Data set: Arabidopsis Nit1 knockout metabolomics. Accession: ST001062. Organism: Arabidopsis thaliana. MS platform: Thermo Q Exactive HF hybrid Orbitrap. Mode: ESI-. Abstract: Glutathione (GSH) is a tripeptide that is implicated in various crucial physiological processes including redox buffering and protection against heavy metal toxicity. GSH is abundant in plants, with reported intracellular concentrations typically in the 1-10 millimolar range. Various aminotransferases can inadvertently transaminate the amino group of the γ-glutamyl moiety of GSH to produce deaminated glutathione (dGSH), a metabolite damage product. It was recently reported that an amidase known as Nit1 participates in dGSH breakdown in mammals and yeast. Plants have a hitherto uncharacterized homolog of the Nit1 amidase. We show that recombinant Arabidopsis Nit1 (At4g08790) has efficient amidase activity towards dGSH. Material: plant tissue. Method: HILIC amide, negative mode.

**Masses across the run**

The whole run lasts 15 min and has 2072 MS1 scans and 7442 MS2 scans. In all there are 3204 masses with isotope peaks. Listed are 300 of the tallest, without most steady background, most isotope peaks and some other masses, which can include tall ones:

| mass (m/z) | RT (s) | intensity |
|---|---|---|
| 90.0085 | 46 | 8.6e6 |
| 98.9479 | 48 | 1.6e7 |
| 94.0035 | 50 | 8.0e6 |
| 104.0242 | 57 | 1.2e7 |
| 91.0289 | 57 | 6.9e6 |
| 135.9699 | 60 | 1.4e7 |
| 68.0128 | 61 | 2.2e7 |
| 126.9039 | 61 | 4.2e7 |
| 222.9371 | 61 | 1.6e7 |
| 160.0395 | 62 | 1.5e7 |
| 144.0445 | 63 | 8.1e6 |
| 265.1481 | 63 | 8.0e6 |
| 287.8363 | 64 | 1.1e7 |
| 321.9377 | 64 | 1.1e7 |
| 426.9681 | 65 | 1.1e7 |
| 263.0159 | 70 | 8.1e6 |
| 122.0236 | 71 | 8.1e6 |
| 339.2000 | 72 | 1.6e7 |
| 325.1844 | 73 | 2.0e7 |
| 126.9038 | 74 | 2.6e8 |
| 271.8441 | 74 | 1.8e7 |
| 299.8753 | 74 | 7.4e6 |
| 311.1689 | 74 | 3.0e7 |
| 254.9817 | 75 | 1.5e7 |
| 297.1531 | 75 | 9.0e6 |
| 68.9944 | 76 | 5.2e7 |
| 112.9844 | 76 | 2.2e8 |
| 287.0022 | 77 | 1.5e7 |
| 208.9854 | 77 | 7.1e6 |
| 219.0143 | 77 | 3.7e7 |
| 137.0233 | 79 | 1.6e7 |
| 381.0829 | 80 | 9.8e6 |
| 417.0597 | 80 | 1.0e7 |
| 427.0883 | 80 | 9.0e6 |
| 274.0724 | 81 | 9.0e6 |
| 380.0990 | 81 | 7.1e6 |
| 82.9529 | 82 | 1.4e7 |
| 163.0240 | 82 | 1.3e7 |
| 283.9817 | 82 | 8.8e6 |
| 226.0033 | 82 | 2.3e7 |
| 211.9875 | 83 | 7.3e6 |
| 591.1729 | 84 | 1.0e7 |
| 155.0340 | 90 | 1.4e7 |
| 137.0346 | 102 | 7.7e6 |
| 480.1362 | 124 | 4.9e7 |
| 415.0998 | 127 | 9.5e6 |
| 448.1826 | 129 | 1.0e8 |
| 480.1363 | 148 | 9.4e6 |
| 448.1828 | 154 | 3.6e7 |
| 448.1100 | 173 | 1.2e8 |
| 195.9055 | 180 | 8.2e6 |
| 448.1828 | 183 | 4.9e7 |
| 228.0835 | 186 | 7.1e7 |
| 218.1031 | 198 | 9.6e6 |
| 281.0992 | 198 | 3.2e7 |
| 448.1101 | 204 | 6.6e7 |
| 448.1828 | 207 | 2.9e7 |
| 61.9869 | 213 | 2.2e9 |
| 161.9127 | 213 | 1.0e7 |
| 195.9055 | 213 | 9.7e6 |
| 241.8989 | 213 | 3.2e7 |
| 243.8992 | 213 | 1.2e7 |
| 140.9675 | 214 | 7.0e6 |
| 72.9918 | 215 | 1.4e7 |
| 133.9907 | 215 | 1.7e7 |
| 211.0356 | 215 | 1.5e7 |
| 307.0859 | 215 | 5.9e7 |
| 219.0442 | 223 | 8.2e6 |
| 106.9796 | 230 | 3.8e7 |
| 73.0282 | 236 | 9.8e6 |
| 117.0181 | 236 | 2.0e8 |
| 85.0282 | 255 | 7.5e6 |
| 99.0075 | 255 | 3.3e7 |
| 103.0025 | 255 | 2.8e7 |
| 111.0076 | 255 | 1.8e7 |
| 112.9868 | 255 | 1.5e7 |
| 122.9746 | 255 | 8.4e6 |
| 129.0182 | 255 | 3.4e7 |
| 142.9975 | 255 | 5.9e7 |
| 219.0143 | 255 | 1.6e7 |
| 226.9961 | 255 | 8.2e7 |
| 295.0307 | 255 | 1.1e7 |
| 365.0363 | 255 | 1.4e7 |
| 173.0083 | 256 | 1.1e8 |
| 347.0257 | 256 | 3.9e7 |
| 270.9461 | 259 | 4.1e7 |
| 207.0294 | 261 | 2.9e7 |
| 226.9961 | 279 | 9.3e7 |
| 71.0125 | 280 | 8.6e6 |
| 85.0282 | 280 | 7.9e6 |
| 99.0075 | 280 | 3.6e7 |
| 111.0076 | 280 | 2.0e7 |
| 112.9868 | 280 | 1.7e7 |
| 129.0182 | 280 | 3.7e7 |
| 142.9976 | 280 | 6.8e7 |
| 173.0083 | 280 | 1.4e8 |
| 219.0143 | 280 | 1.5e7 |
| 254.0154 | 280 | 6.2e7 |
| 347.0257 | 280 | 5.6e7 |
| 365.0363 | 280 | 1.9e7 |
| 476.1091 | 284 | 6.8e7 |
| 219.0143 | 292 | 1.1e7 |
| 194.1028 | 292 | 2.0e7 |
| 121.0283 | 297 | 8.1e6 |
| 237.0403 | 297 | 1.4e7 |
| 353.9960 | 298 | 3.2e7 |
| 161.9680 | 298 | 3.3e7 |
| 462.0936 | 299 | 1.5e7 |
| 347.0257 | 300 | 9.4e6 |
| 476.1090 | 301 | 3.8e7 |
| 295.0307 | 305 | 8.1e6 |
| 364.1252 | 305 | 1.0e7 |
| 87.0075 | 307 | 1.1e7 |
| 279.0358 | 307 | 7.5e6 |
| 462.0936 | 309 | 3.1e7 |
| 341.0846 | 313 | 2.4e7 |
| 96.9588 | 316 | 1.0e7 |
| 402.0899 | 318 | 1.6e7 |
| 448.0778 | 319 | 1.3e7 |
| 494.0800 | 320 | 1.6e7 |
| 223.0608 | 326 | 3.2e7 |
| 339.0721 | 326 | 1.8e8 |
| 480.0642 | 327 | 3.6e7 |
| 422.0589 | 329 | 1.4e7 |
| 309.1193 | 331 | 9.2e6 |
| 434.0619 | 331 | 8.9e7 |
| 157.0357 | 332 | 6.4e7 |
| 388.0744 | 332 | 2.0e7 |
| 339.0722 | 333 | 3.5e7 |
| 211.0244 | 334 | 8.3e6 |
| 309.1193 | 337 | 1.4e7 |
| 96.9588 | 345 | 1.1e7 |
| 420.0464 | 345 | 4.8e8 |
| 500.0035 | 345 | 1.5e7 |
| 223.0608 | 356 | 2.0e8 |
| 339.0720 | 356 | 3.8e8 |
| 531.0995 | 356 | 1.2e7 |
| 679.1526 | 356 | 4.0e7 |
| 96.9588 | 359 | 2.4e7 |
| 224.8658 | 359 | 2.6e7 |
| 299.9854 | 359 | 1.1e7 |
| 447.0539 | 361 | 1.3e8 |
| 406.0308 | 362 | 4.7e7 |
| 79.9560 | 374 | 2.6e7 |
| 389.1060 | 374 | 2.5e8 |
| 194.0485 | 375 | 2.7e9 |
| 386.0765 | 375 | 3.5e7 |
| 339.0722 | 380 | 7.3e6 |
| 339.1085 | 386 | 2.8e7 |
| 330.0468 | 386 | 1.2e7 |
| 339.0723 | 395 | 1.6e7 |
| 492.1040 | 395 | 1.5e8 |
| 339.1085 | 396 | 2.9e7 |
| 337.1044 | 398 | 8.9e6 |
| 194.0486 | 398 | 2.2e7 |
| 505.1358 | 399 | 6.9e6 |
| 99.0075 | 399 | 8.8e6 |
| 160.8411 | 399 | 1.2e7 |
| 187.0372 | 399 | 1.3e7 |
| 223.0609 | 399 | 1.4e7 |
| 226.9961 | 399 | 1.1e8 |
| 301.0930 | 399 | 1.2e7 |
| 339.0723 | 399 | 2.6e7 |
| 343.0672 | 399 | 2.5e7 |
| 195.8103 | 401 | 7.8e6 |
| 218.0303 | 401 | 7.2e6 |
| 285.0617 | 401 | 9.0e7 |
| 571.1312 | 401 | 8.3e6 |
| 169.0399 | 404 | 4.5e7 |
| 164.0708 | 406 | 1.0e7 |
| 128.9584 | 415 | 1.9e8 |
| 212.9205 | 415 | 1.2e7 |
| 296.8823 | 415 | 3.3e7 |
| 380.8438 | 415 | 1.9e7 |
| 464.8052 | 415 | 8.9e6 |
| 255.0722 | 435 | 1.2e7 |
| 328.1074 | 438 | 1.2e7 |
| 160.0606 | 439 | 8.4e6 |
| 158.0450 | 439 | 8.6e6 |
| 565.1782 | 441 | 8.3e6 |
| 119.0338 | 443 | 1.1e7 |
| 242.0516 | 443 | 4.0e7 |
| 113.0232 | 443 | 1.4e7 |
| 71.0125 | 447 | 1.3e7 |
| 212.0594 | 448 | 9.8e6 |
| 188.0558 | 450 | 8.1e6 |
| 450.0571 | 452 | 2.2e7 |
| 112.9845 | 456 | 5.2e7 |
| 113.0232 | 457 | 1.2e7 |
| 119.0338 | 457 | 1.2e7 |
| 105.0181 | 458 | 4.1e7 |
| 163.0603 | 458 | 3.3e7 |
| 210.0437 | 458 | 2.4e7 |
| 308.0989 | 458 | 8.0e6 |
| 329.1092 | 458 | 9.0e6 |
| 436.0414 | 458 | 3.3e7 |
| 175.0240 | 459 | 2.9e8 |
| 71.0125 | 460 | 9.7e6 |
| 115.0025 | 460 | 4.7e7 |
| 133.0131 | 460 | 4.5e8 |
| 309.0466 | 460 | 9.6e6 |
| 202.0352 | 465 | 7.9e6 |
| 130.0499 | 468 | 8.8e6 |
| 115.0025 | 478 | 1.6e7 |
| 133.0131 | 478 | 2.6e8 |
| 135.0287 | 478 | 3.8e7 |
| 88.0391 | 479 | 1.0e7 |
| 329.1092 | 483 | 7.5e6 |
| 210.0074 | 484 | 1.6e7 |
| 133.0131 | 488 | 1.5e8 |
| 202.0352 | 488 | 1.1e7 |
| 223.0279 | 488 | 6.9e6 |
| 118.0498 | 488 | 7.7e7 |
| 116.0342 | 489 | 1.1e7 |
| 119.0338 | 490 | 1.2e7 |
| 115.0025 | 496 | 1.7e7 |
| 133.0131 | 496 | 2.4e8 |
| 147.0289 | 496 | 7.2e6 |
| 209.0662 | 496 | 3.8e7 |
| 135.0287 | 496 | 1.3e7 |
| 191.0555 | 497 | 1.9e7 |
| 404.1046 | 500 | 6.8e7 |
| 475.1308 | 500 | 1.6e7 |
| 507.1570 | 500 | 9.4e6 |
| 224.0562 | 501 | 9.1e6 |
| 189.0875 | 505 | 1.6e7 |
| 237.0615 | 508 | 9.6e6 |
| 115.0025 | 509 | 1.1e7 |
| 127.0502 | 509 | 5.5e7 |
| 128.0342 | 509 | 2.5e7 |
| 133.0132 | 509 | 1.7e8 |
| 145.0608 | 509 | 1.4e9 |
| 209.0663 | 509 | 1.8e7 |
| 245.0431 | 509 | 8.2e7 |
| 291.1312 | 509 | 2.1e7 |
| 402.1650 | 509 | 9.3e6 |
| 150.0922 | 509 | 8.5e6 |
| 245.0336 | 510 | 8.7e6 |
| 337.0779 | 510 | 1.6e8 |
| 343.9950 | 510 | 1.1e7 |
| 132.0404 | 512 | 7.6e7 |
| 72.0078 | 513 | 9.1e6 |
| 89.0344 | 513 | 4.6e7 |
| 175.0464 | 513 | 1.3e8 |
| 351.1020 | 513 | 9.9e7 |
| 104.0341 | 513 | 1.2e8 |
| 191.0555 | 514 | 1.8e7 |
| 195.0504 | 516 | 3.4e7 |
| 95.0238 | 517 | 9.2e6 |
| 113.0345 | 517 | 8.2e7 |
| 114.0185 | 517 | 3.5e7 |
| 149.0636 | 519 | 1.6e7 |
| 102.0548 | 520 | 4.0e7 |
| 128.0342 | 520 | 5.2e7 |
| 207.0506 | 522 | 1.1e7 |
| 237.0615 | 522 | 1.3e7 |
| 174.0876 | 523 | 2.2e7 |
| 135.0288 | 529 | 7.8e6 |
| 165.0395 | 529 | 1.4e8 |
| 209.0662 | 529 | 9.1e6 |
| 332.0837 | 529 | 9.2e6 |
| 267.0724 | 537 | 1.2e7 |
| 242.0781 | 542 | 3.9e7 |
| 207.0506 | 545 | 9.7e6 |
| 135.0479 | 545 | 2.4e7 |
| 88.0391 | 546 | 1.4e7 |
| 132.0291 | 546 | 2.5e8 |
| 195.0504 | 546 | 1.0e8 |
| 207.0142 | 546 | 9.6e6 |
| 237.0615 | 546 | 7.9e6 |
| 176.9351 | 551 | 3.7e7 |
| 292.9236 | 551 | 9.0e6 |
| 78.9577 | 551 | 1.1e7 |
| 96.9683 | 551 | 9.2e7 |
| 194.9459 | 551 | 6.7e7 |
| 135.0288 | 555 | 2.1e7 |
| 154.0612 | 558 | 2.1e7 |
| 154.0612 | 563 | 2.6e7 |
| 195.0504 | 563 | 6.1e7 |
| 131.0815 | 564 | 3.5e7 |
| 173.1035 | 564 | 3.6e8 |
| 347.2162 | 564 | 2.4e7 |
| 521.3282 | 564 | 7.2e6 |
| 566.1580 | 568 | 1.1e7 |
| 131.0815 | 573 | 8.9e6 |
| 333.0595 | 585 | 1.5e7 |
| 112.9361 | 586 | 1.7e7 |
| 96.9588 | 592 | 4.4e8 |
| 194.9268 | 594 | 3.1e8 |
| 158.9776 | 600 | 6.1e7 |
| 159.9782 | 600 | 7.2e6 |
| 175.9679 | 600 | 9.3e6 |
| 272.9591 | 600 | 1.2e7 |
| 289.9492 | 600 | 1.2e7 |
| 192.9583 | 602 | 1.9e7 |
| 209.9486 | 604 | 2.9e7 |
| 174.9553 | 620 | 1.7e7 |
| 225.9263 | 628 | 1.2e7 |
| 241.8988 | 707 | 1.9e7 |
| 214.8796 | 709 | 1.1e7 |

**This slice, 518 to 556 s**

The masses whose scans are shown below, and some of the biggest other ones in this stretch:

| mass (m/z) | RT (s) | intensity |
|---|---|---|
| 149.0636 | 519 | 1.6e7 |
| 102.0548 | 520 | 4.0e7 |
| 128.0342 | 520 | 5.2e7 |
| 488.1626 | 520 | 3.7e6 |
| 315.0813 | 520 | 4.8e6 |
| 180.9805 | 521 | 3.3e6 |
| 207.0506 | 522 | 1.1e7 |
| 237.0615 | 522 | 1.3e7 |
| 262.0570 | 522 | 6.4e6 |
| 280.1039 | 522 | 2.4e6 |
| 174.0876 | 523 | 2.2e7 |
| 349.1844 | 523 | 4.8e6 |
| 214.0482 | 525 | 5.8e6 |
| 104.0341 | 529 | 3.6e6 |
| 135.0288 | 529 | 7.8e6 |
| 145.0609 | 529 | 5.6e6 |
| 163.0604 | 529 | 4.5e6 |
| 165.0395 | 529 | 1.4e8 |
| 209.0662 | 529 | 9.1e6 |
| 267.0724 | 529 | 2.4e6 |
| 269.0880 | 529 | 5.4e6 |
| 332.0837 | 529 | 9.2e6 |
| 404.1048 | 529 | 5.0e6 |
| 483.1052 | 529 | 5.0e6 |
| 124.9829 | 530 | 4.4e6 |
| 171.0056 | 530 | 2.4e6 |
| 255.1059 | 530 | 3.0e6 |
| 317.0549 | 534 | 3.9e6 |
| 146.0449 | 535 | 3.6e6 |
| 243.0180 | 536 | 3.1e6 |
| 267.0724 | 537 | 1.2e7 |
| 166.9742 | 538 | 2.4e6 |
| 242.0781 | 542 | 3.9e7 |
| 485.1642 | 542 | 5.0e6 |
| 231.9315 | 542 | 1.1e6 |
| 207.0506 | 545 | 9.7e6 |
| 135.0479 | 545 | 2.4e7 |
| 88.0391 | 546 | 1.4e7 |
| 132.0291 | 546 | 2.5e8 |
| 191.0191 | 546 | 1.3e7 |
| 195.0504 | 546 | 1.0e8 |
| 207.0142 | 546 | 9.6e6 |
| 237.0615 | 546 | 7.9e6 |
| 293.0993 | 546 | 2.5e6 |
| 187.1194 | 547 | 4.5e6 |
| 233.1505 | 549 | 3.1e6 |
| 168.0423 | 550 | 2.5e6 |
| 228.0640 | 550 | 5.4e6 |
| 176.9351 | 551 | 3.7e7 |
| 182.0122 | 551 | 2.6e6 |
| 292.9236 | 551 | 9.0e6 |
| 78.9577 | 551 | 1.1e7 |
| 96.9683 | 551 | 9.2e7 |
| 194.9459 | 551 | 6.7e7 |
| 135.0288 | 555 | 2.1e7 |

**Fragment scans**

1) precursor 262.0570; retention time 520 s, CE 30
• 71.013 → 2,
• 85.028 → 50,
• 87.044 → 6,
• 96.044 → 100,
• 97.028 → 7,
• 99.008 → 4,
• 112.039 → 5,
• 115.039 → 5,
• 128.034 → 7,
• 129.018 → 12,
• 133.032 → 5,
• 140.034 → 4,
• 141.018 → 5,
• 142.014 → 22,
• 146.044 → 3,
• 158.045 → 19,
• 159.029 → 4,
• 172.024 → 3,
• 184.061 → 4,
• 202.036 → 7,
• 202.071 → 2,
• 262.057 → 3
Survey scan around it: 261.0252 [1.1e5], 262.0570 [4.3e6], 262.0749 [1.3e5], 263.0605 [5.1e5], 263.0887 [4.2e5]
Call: Peaks explained: 158.045 C6H8NO4-, 142.014 C5H4NO4-, 96.044 C5H6NO-, 85.028 C4H5O2-. Ion C9H12NO8-, likely [M-H]- of C9H13NO8; structure open.
Structure candidates for C9H13NO8 [M-H]-, most likely first:
- Ascorbalamic acid, O=C(O)C1CC(O)(C2(O)OCC(O)C2O)C(=O)N1 27%
- O=C1NC(=O)C(C2OC(CO)C(O)C(O)C2O)O1 5%
- something else 68%

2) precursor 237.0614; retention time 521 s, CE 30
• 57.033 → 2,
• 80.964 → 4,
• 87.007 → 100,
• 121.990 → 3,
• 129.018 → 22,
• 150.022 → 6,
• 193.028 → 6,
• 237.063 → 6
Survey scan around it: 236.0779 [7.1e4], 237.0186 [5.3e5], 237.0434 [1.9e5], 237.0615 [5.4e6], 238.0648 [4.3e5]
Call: Fragment formulas: 129.018 C5H5O4-, 87.007 C3H3O3-. Ion formula C8H13O8-; adduct and structure open.

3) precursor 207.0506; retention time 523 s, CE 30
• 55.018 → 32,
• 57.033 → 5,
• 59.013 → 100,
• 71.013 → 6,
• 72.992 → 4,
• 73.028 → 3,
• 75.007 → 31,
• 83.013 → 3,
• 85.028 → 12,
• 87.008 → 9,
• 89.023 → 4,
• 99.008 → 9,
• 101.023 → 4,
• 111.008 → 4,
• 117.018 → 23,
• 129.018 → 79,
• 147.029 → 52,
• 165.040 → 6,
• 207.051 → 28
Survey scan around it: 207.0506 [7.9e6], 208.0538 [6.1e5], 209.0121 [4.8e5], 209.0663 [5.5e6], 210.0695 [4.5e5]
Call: Peaks explained: 147.029 C5H7O5-, 129.018 C5H5O4-, 99.008 C4H3O3-, 85.028 C4H5O2-, 75.007 C2H3O3-, 59.013 C2H3O2-. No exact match. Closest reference: Ribono-1,4-lactone, O=C1OC(CO)C(O)C1O ([M+HCOO]- 193.0354), shifted by +14.0157 (+CH2). Formula C6H10O5, [M+HCOO]-. Suggests one more CH2 (methylated form or homolog). The formula is firmer than the structure.

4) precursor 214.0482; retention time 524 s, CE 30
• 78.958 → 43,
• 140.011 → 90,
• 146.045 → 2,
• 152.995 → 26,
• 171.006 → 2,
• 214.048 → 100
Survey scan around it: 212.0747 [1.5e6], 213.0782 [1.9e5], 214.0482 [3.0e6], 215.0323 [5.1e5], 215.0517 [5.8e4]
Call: Peaks explained: 152.995 C3H6O5P-, 140.011 C2H7NO4P-, 78.958 O3P-. Ion formula C5H13NO6P-; adduct and structure open.

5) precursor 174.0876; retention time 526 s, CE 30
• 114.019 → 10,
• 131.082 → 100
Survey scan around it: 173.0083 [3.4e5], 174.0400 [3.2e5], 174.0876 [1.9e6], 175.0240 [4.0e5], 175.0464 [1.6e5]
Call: Mass differences fit HNCO to 131.082. [M-H]- of C6H13N3O3, probably Citrulline, NC(=O)NCCCC(N)C(=O)O.
Structure candidates for C6H13N3O3 [M-H]-, most likely first:
- Citrulline, NC(=O)NCCCC(N)C(=O)O 78%
- something else 22%

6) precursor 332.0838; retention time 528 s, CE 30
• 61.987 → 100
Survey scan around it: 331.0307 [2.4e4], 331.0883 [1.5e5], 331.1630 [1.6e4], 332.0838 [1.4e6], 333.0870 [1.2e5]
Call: Ion formula C9H18NO12-; adduct and structure open.

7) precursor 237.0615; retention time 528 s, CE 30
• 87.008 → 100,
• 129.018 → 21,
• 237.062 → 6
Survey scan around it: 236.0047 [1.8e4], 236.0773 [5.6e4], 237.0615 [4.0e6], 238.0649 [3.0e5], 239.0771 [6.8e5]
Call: Peaks explained: 129.018 C5H5O4-, 87.008 C3H3O3-. [M-H]- of C8H14O8; best candidate, uncertain: O=C(O)C(=O)CC(O)C(O)C(O)C(O)CO.
Structure candidates for C8H14O8 [M-H]-, most likely first:
- O=C(O)C(=O)CC(O)C(O)C(O)C(O)CO 52%
- 3-Deoxy-manno-oct-2-ulosonic acid, O=C(O)C1(O)CC(O)C(O)C(C(O)CO)O1 26%
- something else 22%

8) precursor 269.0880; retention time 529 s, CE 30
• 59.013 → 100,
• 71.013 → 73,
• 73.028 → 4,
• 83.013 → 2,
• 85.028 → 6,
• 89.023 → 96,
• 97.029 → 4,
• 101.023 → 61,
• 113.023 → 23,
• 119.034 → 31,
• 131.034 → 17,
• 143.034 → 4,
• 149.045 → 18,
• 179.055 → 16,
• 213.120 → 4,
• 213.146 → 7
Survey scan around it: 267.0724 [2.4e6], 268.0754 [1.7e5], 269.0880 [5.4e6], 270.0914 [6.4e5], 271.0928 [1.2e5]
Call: Fragments: 101.023 C4H5O3-, 89.023 C3H5O3-, 71.013 C3H3O2-, 59.013 C2H3O2-. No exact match. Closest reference: Perseitol, OCC(O)C(O)C(O)C(O)C(O)CO ([M-H]- 211.0823), shifted by +58.0055 (+C2H2O2). So [M-H]- of C9H18O9. The link is tentative.

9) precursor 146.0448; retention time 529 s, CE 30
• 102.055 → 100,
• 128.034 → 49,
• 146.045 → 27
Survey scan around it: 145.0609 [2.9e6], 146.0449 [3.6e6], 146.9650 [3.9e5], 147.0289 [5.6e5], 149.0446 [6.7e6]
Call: Mass differences fit H2O to 128.034, CO2 to 102.055. Fragments: 128.034 C5H6NO3-, 102.055 C4H8NO2-. Best ion formula, uncertain: C5H8NO4-.

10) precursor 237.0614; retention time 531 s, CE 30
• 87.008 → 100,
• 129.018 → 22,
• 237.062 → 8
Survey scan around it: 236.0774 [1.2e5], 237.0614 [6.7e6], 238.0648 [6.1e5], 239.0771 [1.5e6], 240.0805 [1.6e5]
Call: [M-H]- of C8H14O8; best candidate, uncertain: O=C(O)C(=O)CC(O)C(O)C(O)C(O)CO.
Structure candidates for C8H14O8 [M-H]-, most likely first:
- O=C(O)C(=O)CC(O)C(O)C(O)C(O)CO 52%
- 3-Deoxy-manno-oct-2-ulosonic acid, O=C(O)C1(O)CC(O)C(O)C(C(O)CO)O1 26%
- something else 22%

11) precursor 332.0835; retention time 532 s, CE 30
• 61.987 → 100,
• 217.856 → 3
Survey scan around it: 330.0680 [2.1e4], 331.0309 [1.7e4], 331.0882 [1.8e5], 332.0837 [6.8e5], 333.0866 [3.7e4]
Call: Comes out with scan 8, and together they fit one molecule, C9H18O9, as [M-H]- there and [M+NO3]- here. The ion is then C9H18NO12-.

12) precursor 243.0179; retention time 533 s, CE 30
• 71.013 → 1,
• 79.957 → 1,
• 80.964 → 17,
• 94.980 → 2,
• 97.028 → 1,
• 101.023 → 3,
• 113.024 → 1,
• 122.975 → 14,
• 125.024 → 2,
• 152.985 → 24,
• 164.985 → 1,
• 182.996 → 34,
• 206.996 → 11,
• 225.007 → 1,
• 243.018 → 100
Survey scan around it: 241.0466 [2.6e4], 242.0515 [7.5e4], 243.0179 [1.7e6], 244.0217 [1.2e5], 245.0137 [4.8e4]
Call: Mass differences fit C2H4O2 to 182.996, C6H10O5 to 80.964. Tentative formulas, best first: C6H11O8S-, score 0.84; C7H7N4O4S-, score 0.08. Top candidate: [M-H]- of C6H12O8S. Under C6H11O8S-: fragments: 206.996 C6H7O6S-, 182.996 C4H7O6S-, 152.985 C3H5O5S-, 122.975 C2H3O4S-, 101.023 C4H5O3-, 80.964 HO3S-.

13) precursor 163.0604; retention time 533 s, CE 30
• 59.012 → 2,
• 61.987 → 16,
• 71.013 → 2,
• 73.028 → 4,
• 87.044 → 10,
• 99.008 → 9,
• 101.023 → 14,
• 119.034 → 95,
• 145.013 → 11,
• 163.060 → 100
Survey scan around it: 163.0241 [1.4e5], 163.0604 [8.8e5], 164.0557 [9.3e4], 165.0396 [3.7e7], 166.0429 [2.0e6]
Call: Best ion formula, uncertain: C6H11O5-.

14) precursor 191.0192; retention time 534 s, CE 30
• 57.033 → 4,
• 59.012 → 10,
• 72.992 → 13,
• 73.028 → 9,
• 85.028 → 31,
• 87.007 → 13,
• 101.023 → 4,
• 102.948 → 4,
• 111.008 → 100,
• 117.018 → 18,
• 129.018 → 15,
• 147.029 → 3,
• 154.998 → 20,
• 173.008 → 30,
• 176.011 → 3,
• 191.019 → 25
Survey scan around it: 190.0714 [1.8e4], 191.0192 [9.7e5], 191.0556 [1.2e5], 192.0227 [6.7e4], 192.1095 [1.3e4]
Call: Mass differences fit 2 H2O to 154.998, C2H2O3 to 117.018. Fragment formulas: 173.008 C6H5O6-, 117.018 C4H5O4-, 111.008 C5H3O3-, 85.028 C4H5O2-. [M-H]- of C6H8O7; probably Citric acid, O=C(O)CC(O)(CC(=O)O)C(=O)O or a near isomer.
Structure candidates for C6H8O7 [M-H]-, most likely first:
- Citric acid, O=C(O)CC(O)(CC(=O)O)C(=O)O 44%
- something else 56%

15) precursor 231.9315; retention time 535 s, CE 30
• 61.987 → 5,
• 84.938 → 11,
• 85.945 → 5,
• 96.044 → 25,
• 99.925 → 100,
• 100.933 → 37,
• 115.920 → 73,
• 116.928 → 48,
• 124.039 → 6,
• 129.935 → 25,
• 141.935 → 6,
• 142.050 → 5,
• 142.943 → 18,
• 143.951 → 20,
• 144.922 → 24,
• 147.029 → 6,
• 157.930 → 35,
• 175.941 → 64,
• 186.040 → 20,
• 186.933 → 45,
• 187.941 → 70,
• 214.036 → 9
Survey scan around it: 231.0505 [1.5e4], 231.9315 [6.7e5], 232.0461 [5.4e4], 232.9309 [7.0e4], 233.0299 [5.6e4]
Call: Reads as inorganic or metal-containing ion.

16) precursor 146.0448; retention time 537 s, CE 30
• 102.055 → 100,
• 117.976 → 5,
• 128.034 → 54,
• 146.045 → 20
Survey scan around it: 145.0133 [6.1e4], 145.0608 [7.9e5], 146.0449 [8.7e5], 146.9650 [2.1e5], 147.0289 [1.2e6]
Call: Mass differences fit H2O to 128.034, CO2 to 102.055. Ion formula C5H8NO4-; adduct and structure open. A better scan would help confirm this.

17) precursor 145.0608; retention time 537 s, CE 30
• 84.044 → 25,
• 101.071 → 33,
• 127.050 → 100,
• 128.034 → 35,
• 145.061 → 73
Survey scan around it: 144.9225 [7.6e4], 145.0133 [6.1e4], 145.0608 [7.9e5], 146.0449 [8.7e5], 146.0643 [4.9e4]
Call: Mass differences fit NH3 to 128.034, H2O to 127.050, CO2 to 101.071. Peaks explained: 128.034 C5H6NO3-, 127.050 C5H7N2O2-, 101.071 C4H9N2O-, 84.044 C4H6NO-. [M-H]- of C5H10N2O3, probably Glutamine, NC(=O)CCC(N)C(=O)O.
Structure candidates for C5H10N2O3 [M-H]-, most likely first:
- Glutamine, NC(=O)CCC(N)C(=O)O 86%
- something else 14%

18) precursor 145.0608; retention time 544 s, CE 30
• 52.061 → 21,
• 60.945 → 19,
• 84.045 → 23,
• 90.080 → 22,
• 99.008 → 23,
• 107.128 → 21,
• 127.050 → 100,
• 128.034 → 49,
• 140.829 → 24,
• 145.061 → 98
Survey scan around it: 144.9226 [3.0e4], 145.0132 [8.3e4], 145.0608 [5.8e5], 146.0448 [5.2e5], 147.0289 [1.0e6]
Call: Mass differences fit H2O to 127.050. Assigned ions: 128.034 C5H6NO3-, 127.050 C5H7N2O2-, 99.008 C4H3O3-, 84.045 C4H6NO-. Ion C5H9N2O3-, likely [M-H]- of C5H10N2O3; structure open.
Structure candidates for C5H10N2O3 [M-H]-, most likely first:
- Glutamine, NC(=O)CCC(N)C(=O)O 24%
- Ala-gly, CC(N)C(=O)NCC(=O)O 8%
- something else 68%

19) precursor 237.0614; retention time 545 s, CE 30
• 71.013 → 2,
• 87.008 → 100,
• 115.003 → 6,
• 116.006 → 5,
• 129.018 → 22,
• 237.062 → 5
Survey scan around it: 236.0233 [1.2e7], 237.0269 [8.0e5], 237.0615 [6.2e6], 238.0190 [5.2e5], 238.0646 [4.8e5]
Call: Fragment formulas: 129.018 C5H5O4-, 115.003 C4H3O4-, 87.008 C3H3O3-. [M-H]- of C8H14O8; best candidate, uncertain: O=C(O)C(=O)CC(O)C(O)C(O)C(O)CO.
Structure candidates for C8H14O8 [M-H]-, most likely first:
- O=C(O)C(=O)CC(O)C(O)C(O)C(O)CO 52%
- 3-Deoxy-manno-oct-2-ulosonic acid, O=C(O)C1(O)CC(O)C(O)C(C(O)CO)O1 26%
- something else 22%

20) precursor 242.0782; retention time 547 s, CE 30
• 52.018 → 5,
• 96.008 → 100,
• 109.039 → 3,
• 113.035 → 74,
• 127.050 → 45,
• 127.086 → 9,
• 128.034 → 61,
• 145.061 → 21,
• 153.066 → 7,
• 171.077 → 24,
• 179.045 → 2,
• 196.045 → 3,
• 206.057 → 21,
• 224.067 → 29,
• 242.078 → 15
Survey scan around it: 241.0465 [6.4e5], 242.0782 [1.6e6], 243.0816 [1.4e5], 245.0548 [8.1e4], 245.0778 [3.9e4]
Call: Mass differences fit C5H7NO3 to 113.035. Peaks explained: 113.035 C4H5N2O2-, 96.008 C4H2NO2-. [M-H]- of C9H13N3O5, probably gamma-Glutamyl-beta-cyanoalanine, N#CCC(NC(=O)CCC(N)C(=O)O)C(=O)O. Likely class: Carboxylic acids and derivatives.
Structure candidates for C9H13N3O5 [M-H]-, most likely first:
- gamma-Glutamyl-beta-cyanoalanine, N#CCC(NC(=O)CCC(N)C(=O)O)C(=O)O 81%
- something else 19%

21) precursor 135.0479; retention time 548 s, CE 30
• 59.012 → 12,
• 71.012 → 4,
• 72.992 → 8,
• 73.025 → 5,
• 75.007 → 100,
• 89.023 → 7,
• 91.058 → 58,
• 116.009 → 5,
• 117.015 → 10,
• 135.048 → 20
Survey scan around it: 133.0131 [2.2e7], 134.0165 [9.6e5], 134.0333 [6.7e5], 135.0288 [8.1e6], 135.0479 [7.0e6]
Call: Mass differences fit CO2 to 91.058. Fragments with one fitting formula: 59.012 C2H3O2-. The spectrum may be mixed.

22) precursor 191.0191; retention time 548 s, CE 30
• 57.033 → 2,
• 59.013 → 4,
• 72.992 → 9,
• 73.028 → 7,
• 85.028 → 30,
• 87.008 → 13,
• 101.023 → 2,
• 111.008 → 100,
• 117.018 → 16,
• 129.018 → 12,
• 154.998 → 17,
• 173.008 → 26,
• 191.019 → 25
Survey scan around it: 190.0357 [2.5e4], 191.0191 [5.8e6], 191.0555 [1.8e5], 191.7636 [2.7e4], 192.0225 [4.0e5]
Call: Mass differences fit 2 H2O to 154.998, C2H2O3 to 117.018. Fragment formulas: 173.008 C6H5O6-, 111.008 C5H3O3-, 85.028 C4H5O2-. [M-H]- of C6H8O7; probably Citric acid, O=C(O)CC(O)(CC(=O)O)C(=O)O or a near isomer. Likely class: Carboxylic acids and derivatives.
Structure candidates for C6H8O7 [M-H]-, most likely first:
- Citric acid, O=C(O)CC(O)(CC(=O)O)C(=O)O 45%
- something else 55%

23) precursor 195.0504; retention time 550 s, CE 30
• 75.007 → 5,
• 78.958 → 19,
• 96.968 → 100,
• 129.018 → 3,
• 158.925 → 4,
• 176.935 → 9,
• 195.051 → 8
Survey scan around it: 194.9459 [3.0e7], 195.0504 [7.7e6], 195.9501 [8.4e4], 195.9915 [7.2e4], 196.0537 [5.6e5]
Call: Best ion formula, uncertain: C6H11O7-. Some main peaks are unassigned, so the spectrum may be mixed. The spectrum may be mixed.

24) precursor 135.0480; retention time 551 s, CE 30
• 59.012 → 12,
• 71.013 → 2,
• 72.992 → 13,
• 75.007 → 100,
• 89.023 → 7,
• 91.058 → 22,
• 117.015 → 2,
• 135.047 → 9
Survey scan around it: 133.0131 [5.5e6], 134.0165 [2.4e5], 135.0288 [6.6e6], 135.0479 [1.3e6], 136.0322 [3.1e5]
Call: Fragments with one fitting formula: 59.012 C2H3O2-. The spectrum may be mixed.

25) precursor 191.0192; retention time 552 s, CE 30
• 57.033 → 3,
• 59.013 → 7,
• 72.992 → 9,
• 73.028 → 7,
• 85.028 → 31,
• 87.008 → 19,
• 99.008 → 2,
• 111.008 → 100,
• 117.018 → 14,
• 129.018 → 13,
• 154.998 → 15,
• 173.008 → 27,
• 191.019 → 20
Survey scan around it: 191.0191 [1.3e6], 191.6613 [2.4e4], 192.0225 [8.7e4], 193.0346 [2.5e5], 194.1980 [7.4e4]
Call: Mass differences fit 2 H2O to 154.998, C2H2O3 to 117.018. Fragment formulas: 173.008 C6H5O6-, 111.008 C5H3O3-, 87.008 C3H3O3-, 85.028 C4H5O2-. [M-H]- of C6H8O7; probably Citric acid, O=C(O)CC(O)(CC(=O)O)C(=O)O or a near isomer. Likely class: Carboxylic acids and derivatives.
Structure candidates for C6H8O7 [M-H]-, most likely first:
- Citric acid, O=C(O)CC(O)(CC(=O)O)C(=O)O 45%
- something else 55%

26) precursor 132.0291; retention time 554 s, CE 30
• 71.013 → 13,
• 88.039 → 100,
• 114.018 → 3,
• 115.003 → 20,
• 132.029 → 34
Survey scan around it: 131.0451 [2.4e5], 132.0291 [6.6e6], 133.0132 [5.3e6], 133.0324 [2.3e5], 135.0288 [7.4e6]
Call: Mass differences fit NH3 to 115.003, CO2 to 88.039. [M-H]- of C4H7NO4; best candidate, uncertain: Aspartic acid, NC(CC(=O)O)C(=O)O. Likely class: Carboxylic acids and derivatives.
Structure candidates for C4H7NO4 [M-H]-, most likely first:
- Aspartic acid, NC(CC(=O)O)C(=O)O 55%
- something else 45%

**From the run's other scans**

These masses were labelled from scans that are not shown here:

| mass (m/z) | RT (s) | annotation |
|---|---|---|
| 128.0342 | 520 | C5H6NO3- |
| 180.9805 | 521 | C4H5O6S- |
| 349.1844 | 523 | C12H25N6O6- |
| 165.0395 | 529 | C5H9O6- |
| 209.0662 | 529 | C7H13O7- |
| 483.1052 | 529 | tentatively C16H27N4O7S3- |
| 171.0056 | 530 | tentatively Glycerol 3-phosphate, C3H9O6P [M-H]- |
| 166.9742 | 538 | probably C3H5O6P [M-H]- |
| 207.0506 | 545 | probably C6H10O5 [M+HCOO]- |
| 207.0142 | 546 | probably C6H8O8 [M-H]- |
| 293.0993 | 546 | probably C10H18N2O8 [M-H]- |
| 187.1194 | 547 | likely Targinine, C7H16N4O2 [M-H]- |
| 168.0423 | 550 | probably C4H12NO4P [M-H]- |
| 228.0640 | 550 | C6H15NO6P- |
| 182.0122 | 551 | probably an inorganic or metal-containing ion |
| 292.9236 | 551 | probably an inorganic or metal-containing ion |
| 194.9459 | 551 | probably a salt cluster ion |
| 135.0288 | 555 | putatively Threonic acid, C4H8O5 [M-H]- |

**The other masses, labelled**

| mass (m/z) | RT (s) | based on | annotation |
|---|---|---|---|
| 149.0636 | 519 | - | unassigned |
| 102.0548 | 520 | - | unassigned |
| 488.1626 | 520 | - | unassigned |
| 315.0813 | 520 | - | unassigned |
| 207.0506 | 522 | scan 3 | probably C6H10O5 [M+HCOO]- |
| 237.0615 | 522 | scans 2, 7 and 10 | tentatively O=C(O)C(=O)CC(O)C(O)C(O)C(O)CO, C8H14O8 [M-H]- |
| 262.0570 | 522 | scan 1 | probably C9H13NO8 [M-H]- |
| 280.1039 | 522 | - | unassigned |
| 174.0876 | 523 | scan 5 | likely Citrulline, C6H13N3O3 [M-H]- |
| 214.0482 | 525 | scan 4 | C5H13NO6P- |
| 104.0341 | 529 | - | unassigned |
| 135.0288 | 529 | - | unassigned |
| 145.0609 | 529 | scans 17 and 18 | likely Glutamine, C5H10N2O3 [M-H]- |
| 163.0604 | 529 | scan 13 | tentatively C6H11O5- |
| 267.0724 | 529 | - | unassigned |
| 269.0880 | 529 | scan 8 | probably C9H18O9 [M-H]- |
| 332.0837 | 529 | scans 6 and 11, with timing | probably [M+NO3]- of the molecule that gives 269.0880 (C9H18O9) |
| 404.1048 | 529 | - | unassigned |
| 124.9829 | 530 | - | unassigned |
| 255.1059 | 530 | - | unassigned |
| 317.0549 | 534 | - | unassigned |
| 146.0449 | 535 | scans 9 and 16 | tentatively C5H8NO4- |
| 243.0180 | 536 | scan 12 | unassigned |
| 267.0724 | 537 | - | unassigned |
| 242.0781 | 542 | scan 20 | likely gamma-Glutamyl-beta-cyanoalanine, C9H13N3O5 [M-H]- |
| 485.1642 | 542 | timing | probably [2M-H]- of the molecule that gives 242.0781 (likely gamma-Glutamyl-beta-cyanoalanine) |
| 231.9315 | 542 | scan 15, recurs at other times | probably an inorganic or metal-containing ion (perhaps background, or a peak's tail) |
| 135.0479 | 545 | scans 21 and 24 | unassigned |
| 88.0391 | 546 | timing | probably an in-source fragment of the molecule that gives 132.0291 (tentatively Aspartic acid) |
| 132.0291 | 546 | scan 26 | tentatively Aspartic acid, C4H7NO4 [M-H]- |
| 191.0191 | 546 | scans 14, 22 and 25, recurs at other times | likely Citric acid or an isomer, C6H8O7 [M-H]- (perhaps background, or a peak's tail) |
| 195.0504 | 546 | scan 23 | tentatively C6H11O7- (the spectrum may be mixed) |
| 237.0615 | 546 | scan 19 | tentatively O=C(O)C(=O)CC(O)C(O)C(O)C(O)CO, C8H14O8 [M-H]- |
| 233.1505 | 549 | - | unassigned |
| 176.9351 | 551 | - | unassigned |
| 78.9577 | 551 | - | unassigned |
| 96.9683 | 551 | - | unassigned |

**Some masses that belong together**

- At 529 s, 2 masses probably come from one molecule, C9H18O9: 269.0880 [M-H]- and 332.0837 [M+NO3]-.
- At 542 s, 2 masses probably come from one molecule, likely gamma-Glutamyl-beta-cyanoalanine (C9H13N3O5): 242.0781 [M-H]- and 485.1642 [2M-H]-.
- At 546 s, 2 masses probably come from one molecule, tentatively Aspartic acid (C4H7NO4): 132.0291 [M-H]- and 88.0391 fragment.